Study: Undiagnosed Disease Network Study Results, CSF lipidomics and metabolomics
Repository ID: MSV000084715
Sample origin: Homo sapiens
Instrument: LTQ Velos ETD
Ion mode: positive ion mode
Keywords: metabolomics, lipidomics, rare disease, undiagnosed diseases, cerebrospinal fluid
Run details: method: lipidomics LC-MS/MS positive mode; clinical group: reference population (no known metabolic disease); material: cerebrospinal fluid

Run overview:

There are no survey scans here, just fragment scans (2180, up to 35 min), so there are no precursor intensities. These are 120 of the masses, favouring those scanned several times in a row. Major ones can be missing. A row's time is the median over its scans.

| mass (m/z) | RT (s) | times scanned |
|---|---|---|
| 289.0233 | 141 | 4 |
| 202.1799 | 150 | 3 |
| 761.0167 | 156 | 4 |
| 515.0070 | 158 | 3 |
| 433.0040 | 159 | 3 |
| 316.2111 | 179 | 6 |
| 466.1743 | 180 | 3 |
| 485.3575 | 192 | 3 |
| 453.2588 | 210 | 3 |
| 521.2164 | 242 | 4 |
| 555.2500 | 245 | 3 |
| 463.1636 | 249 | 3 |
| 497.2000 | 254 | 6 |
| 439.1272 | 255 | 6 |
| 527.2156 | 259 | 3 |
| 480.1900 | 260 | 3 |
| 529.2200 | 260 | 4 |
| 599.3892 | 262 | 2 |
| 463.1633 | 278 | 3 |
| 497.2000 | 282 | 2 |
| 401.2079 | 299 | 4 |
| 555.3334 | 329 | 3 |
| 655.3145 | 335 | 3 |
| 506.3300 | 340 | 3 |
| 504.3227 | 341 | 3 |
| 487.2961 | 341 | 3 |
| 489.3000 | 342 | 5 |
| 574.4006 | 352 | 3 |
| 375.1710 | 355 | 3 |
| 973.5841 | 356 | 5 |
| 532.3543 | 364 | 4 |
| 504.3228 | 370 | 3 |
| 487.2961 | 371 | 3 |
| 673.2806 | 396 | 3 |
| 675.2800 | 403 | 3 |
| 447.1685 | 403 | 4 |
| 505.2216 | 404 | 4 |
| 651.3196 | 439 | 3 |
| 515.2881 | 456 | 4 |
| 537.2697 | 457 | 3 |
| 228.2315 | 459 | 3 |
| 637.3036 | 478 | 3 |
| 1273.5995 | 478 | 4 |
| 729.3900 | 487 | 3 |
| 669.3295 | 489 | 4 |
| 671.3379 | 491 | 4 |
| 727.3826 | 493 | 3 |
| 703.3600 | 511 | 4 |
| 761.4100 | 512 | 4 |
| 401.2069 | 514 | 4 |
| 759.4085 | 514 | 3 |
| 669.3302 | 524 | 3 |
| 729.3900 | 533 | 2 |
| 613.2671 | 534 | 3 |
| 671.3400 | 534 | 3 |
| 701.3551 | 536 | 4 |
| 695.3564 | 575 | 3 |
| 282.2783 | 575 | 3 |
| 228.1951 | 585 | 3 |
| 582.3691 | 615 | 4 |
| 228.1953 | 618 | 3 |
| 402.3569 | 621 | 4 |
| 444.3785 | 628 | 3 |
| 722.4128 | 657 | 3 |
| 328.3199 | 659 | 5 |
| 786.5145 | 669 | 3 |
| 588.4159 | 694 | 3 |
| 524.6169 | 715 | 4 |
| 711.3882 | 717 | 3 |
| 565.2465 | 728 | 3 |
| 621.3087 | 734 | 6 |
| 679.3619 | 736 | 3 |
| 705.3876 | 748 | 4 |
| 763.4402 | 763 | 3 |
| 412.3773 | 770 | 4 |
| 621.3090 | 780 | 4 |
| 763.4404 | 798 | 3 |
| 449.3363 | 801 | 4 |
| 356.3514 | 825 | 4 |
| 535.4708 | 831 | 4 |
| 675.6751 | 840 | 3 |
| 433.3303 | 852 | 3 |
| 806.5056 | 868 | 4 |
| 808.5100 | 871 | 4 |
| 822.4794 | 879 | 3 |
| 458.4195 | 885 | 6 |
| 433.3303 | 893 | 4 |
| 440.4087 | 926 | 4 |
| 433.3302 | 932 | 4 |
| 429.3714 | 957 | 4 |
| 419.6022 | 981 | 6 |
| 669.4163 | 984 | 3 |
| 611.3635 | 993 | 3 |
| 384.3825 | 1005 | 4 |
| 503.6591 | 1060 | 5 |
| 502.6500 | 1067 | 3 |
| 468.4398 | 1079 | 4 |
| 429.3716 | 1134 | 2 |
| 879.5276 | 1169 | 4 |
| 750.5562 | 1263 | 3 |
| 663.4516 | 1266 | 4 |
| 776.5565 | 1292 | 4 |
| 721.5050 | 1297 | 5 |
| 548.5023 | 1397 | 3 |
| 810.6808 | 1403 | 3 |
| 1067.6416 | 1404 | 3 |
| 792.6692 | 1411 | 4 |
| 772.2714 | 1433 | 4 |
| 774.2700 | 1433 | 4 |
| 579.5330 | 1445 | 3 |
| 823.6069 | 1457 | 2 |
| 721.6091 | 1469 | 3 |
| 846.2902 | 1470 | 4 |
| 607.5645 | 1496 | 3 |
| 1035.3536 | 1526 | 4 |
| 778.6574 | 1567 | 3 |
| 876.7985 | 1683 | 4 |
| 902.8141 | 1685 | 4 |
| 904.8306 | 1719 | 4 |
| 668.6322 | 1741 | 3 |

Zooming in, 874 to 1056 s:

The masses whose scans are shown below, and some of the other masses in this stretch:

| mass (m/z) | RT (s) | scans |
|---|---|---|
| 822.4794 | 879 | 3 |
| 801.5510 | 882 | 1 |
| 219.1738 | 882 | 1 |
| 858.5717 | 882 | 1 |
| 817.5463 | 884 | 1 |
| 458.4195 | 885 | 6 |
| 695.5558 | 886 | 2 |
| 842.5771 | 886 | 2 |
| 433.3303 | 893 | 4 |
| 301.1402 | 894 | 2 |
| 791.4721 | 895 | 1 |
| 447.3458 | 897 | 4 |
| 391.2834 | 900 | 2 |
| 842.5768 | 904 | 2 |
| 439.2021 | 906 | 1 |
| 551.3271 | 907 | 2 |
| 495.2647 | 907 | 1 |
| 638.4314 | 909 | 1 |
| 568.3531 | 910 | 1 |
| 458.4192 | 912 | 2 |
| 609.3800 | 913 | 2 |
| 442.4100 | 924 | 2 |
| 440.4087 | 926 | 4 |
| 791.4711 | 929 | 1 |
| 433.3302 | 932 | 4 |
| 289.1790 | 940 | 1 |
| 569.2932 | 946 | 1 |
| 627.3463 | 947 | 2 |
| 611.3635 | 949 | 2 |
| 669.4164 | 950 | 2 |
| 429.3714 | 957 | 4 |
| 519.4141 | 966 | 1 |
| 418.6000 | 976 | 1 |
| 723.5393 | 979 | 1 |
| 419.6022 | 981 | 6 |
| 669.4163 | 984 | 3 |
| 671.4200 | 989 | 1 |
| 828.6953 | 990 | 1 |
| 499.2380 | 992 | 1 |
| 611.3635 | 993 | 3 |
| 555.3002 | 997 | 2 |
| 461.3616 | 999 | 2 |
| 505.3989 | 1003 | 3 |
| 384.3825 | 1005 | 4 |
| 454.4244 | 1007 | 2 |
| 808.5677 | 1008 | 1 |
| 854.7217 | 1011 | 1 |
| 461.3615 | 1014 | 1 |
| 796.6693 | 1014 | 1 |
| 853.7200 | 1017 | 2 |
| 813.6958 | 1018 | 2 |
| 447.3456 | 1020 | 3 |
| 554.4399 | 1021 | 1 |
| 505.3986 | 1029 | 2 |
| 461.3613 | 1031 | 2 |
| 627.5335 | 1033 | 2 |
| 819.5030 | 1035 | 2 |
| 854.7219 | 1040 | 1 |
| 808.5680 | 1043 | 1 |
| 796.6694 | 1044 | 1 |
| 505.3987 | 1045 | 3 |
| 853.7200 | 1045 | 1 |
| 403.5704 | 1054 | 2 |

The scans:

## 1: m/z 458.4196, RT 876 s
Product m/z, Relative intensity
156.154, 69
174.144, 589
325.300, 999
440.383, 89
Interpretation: The ion is C27H56NO4+. This scan alone may not settle the call.

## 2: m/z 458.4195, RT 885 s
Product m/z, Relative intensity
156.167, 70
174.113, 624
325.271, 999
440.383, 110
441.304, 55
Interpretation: Tentative composition C27H56NO4+. This scan alone may not settle the call.

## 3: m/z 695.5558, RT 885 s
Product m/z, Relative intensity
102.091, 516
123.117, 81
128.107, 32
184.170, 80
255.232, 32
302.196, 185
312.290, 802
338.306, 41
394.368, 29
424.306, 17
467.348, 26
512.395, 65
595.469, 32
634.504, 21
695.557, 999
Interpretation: By mass alone: 123.117 C9H15+, 102.091 C5H12NO+. Ranked ion formulas (unconfirmed): C40H75N2O7+, score 0.41. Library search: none.

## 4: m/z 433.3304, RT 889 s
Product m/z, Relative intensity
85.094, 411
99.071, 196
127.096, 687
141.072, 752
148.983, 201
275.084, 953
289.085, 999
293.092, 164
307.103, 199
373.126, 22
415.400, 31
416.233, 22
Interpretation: Tentative composition C27H45O4+. This scan alone may not settle the call. Some main peaks are unassigned, so the spectrum may be mixed.

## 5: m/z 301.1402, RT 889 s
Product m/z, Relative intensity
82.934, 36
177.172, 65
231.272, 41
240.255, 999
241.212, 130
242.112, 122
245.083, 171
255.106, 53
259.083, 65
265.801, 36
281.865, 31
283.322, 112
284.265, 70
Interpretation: The ion is C16H22NaO4+. This ion alone may not settle the call.

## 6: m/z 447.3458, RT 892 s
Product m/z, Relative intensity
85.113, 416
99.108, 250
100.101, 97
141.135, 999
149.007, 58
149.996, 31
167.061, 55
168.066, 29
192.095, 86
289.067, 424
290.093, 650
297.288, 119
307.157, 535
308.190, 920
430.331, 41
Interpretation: Tentative composition C28H47O4+. This scan alone may not settle the call. Some main peaks are unassigned, so the spectrum may be mixed.

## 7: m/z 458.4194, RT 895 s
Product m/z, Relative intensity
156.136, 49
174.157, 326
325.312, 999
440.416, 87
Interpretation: Tentative composition C27H56NO4+. This scan alone may not settle the call.

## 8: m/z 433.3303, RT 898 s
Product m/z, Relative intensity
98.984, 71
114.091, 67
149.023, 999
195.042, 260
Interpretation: Tentative composition C27H45O4+. Class: Benzene and substituted derivatives.
Fragment ions: m/z 149.023 C8H5O3+

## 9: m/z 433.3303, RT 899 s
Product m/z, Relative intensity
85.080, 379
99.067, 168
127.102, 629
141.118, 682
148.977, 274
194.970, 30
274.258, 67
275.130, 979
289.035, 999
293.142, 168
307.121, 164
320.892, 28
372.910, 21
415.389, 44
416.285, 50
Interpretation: Tentative composition C27H45O4+. This scan alone may not settle the call. Some main peaks are unassigned, so the spectrum may be mixed.

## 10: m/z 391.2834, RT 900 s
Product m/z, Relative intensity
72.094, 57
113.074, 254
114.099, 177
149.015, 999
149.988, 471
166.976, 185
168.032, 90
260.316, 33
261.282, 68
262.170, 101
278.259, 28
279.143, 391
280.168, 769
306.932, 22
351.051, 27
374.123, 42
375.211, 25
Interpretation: The ion is C24H39O4+. This scan alone may not settle the call. Some main peaks are unassigned, so the spectrum may be mixed.

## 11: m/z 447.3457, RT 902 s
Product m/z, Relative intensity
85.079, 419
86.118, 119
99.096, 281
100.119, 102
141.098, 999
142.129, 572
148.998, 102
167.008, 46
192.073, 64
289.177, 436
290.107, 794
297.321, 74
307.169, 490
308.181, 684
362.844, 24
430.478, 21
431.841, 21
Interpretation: Tentative composition C28H47O4+. This scan alone may not settle the call. Some main peaks are unassigned, so the spectrum may be mixed.

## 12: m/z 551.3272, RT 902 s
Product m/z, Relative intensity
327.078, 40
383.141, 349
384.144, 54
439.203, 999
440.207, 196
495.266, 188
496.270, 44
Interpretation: Ion C34H48O4P+, likely [M+H]+ of C34H47O4P; structure open. Class: Organic phosphoric acids and derivatives.
Fragment ions: m/z 327.078 C18H16O4P+; m/z 383.141 C22H24O4P+; m/z 439.203 C26H32O4P+; m/z 495.266 C30H40O4P+
Structure candidates for C34H47O4P [M+H]+, most likely first: bis(2,4-ditert-butylphenyl) phenyl phosphate, CC(C)(C)c1ccc(OP(=O)(Oc2ccccc2)Oc2ccc(C(C)(C)C)cc2C(C)(C)C)c(C(C)(C)C)c1 (21%); CC(C)(C)c1ccc(OP(=O)(Oc2ccc(C(C)(C)C)cc2)Oc2ccc(C(C)(C)C)cc2C(C)(C)C)cc1 (in silico) (3%); other (76%)

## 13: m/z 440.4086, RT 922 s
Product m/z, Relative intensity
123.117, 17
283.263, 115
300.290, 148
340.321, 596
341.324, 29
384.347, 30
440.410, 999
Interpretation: Ion C27H54NO3+, likely [M+H]+ of C27H53NO3; structure open.
Fragment ions: m/z 283.263 C18H35O2+; m/z 300.290 C18H38NO2+; m/z 340.321 C21H42NO2+; m/z 384.347 C23H46NO3+; m/z 440.410 C27H54NO3+ precursor
Structure candidates for C27H53NO3 [M+H]+, most likely first: CCCCCCCCCCCCCCCC(=O)OCCN1C(C)(C)CC(O)CC1(C)C (in silico) (20%); other (80%)

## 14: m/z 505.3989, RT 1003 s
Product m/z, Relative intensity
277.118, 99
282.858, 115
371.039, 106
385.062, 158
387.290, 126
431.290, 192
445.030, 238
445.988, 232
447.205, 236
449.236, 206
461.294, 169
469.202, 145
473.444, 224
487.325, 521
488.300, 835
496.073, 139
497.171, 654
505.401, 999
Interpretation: Tentative composition C30H53N2O4+. This scan alone may not settle the call. Some main peaks are unassigned, so the spectrum may be mixed.

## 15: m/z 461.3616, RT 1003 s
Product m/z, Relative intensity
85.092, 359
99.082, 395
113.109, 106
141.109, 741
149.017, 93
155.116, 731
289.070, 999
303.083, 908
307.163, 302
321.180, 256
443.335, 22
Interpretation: The ion is C29H49O4+. This scan alone may not settle the call. Some main peaks are unassigned, so the spectrum may be mixed.

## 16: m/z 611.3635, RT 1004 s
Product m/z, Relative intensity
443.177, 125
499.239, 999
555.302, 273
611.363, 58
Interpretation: Tentative composition C40H52O3P+. Class: Benzene and substituted derivatives.
Fragment ions: m/z 443.177 C28H28O3P+; m/z 499.239 C32H36O3P+; m/z 555.302 C36H44O3P+; m/z 611.363 C40H52O3P+ precursor
Structure candidates for C40H51O3P [M+H]+, most likely first: CC(C)(C)c1ccc(OP(Oc2ccc(-c3ccccc3)cc2)Oc2ccc(C(C)(C)C)cc2C(C)(C)C)c(C(C)(C)C)c1 (in silico) (10%); other (90%)

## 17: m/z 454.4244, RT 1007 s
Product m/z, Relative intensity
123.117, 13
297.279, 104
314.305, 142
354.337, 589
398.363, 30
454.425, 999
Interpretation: Ion C28H56NO3+, likely [M+H]+ of C28H55NO3; structure open. Class: Fatty Acyls.
Fragment ions: m/z 297.279 C19H37O2+; m/z 314.305 C19H40NO2+; m/z 354.337 C22H44NO2+; m/z 398.363 C24H48NO3+; m/z 454.425 C28H56NO3+ precursor
Structure candidates for C28H55NO3 [M+H]+, most likely first: CCCCCCCCCCCCCCCCC(=O)OCCN1C(C)(C)CC(O)CC1(C)C (in silico) (15%); other (85%)

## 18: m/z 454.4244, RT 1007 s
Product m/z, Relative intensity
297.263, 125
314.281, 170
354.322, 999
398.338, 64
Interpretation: The ion is C28H56NO3+. This scan alone may not settle the call. Some main peaks are unassigned, so the spectrum may be mixed.

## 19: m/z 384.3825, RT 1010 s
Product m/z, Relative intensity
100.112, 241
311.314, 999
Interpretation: The ion is C24H50NO2+. This scan alone may not settle the call.

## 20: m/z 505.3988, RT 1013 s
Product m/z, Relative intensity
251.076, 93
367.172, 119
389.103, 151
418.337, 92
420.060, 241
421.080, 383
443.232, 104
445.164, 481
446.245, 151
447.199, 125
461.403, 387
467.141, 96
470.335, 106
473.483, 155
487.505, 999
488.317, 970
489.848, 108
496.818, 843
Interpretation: Tentative composition C30H53N2O4+. This scan alone may not settle the call.

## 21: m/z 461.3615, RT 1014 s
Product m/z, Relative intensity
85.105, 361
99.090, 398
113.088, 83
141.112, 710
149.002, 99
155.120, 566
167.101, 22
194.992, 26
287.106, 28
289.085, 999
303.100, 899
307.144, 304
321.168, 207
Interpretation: Tentative composition C29H49O4+. This scan alone may not settle the call. Some main peaks are unassigned, so the spectrum may be mixed.

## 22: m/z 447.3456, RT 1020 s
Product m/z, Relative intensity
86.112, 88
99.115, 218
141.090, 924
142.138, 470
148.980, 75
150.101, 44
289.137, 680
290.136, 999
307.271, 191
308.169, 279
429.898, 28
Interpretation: Tentative composition C28H47O4+. This scan alone may not settle the call. Some main peaks are unassigned, so the spectrum may be mixed.

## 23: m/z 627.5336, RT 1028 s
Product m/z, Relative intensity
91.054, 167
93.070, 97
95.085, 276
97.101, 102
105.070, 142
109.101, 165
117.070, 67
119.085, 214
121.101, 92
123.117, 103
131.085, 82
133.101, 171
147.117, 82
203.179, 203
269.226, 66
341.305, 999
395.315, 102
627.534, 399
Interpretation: Tentative composition C41H71O4+.
Fragment ions: m/z 91.054 C7H7+; m/z 93.070 C7H9+; m/z 95.085 C7H11+; m/z 97.101 C7H13+; m/z 105.070 C8H9+; m/z 109.101 C8H13+; m/z 117.070 C9H9+; m/z 119.085 C9H11+; m/z 121.101 C9H13+; m/z 123.117 C9H15+; m/z 131.085 C10H11+; m/z 133.101 C10H13+; m/z 147.117 C11H15+; m/z 203.179 C15H23+; m/z 269.226 C20H29+; m/z 341.305 C21H41O3+; m/z 395.315 C24H43O4+; m/z 627.534 C41H71O4+ precursor

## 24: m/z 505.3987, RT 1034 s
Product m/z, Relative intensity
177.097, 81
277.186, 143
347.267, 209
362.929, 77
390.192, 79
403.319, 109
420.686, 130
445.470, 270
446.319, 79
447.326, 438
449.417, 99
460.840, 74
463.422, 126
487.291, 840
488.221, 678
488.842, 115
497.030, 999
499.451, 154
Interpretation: Tentative composition C30H53N2O4+. This scan alone may not settle the call. Some main peaks are unassigned, so the spectrum may be mixed.

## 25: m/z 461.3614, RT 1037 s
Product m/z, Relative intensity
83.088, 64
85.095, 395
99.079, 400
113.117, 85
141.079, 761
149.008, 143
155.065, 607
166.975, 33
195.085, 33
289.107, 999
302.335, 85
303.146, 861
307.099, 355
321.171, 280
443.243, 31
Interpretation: Tentative composition C29H49O4+. This scan alone may not settle the call. Some main peaks are unassigned, so the spectrum may be mixed.

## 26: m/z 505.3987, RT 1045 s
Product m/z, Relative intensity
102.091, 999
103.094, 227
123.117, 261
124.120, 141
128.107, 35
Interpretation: Tentative composition C30H53N2O4+. This scan alone may not settle the call.
Fragment ions: m/z 102.091 C5H12NO+; m/z 123.117 C9H15+

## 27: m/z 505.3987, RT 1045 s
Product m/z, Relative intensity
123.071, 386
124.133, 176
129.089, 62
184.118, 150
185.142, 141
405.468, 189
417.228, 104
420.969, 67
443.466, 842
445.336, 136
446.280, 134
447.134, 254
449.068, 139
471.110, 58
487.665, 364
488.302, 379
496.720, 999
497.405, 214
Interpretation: Tentative composition C30H53N2O4+. This scan alone may not settle the call.

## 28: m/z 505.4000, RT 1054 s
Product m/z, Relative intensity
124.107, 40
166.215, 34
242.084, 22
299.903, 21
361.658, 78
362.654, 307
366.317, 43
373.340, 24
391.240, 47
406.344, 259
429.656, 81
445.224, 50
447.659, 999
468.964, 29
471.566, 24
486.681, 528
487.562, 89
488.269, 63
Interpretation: Tentative composition C30H53N2O4+. This scan alone may not settle the call.

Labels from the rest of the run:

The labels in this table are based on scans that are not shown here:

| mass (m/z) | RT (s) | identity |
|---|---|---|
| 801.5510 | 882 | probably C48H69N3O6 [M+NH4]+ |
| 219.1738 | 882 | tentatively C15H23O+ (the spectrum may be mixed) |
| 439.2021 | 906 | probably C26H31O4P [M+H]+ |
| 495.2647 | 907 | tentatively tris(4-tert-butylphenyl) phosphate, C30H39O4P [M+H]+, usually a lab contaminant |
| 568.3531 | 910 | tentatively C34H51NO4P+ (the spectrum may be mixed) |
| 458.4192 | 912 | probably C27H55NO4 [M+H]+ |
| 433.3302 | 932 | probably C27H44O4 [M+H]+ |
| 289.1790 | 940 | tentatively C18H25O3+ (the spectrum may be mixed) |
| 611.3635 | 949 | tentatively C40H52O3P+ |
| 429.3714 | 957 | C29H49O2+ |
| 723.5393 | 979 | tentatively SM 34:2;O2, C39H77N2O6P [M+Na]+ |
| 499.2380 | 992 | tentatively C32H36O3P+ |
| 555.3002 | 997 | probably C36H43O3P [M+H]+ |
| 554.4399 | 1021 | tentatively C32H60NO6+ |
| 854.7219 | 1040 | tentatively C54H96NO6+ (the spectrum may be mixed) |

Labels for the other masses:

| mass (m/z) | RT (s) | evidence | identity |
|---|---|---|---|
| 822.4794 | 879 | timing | probably [M+K]+ of the molecule that gives 801.5510 (C48H69N3O6) |
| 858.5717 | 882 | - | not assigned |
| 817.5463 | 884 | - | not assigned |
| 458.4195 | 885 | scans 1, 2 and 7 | probably C27H56NO4+ |
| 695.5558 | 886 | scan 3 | not assigned |
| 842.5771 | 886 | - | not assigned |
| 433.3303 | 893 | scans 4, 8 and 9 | tentatively C27H45O4+ (the spectrum may be mixed) |
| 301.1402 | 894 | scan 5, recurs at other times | probably C16H22NaO4+ (perhaps background, or a peak's tail) |
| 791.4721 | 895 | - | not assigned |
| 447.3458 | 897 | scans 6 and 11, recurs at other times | tentatively C28H47O4+ (the spectrum may be mixed) (perhaps background, or a peak's tail) |
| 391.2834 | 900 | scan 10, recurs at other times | probably C24H39O4+ (the spectrum may be mixed) (perhaps background, or a peak's tail) |
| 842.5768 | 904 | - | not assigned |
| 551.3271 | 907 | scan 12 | probably C34H47O4P [M+H]+ |
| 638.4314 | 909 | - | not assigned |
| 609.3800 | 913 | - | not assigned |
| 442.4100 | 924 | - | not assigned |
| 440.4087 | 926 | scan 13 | probably C27H53NO3 [M+H]+ |
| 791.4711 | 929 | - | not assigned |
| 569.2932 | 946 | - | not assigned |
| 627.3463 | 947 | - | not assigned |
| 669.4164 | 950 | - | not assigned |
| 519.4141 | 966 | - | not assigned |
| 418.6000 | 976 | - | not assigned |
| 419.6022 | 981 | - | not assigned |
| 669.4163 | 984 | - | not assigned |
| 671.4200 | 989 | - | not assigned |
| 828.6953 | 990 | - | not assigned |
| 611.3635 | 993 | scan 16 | tentatively C40H52O3P+ |
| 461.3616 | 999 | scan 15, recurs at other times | probably C29H49O4+ (the spectrum may be mixed) (perhaps background, or a peak's tail) |
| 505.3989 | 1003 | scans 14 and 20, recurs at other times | tentatively C30H53N2O4+ (the spectrum may be mixed) (perhaps background, or a peak's tail) |
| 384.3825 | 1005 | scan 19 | probably C24H50NO2+ |
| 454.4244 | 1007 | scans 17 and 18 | probably C28H55NO3 [M+H]+ |
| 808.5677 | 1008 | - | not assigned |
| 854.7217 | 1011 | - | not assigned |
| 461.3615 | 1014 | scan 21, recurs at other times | tentatively C29H49O4+ (the spectrum may be mixed) (perhaps background, or a peak's tail) |
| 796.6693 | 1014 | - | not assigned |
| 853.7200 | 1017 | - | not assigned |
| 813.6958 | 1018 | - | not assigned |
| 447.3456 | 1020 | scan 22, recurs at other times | tentatively C28H47O4+ (the spectrum may be mixed) (perhaps background, or a peak's tail) |
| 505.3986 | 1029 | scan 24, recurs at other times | tentatively C30H53N2O4+ (the spectrum may be mixed) (perhaps background, or a peak's tail) |
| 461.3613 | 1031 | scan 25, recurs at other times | tentatively C29H49O4+ (the spectrum may be mixed) (perhaps background, or a peak's tail) |
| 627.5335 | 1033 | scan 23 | tentatively C41H71O4+ |
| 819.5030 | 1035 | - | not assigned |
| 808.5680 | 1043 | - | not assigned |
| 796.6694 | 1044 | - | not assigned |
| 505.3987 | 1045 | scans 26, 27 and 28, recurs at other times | tentatively C30H53N2O4+ (perhaps background, or a peak's tail) |
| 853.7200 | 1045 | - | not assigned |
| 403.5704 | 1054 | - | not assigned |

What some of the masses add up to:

- At 882 s, 2 masses probably come from one molecule, C48H69N3O6: 801.5510 [M+NH4]+ and 822.4794 [M+K]+.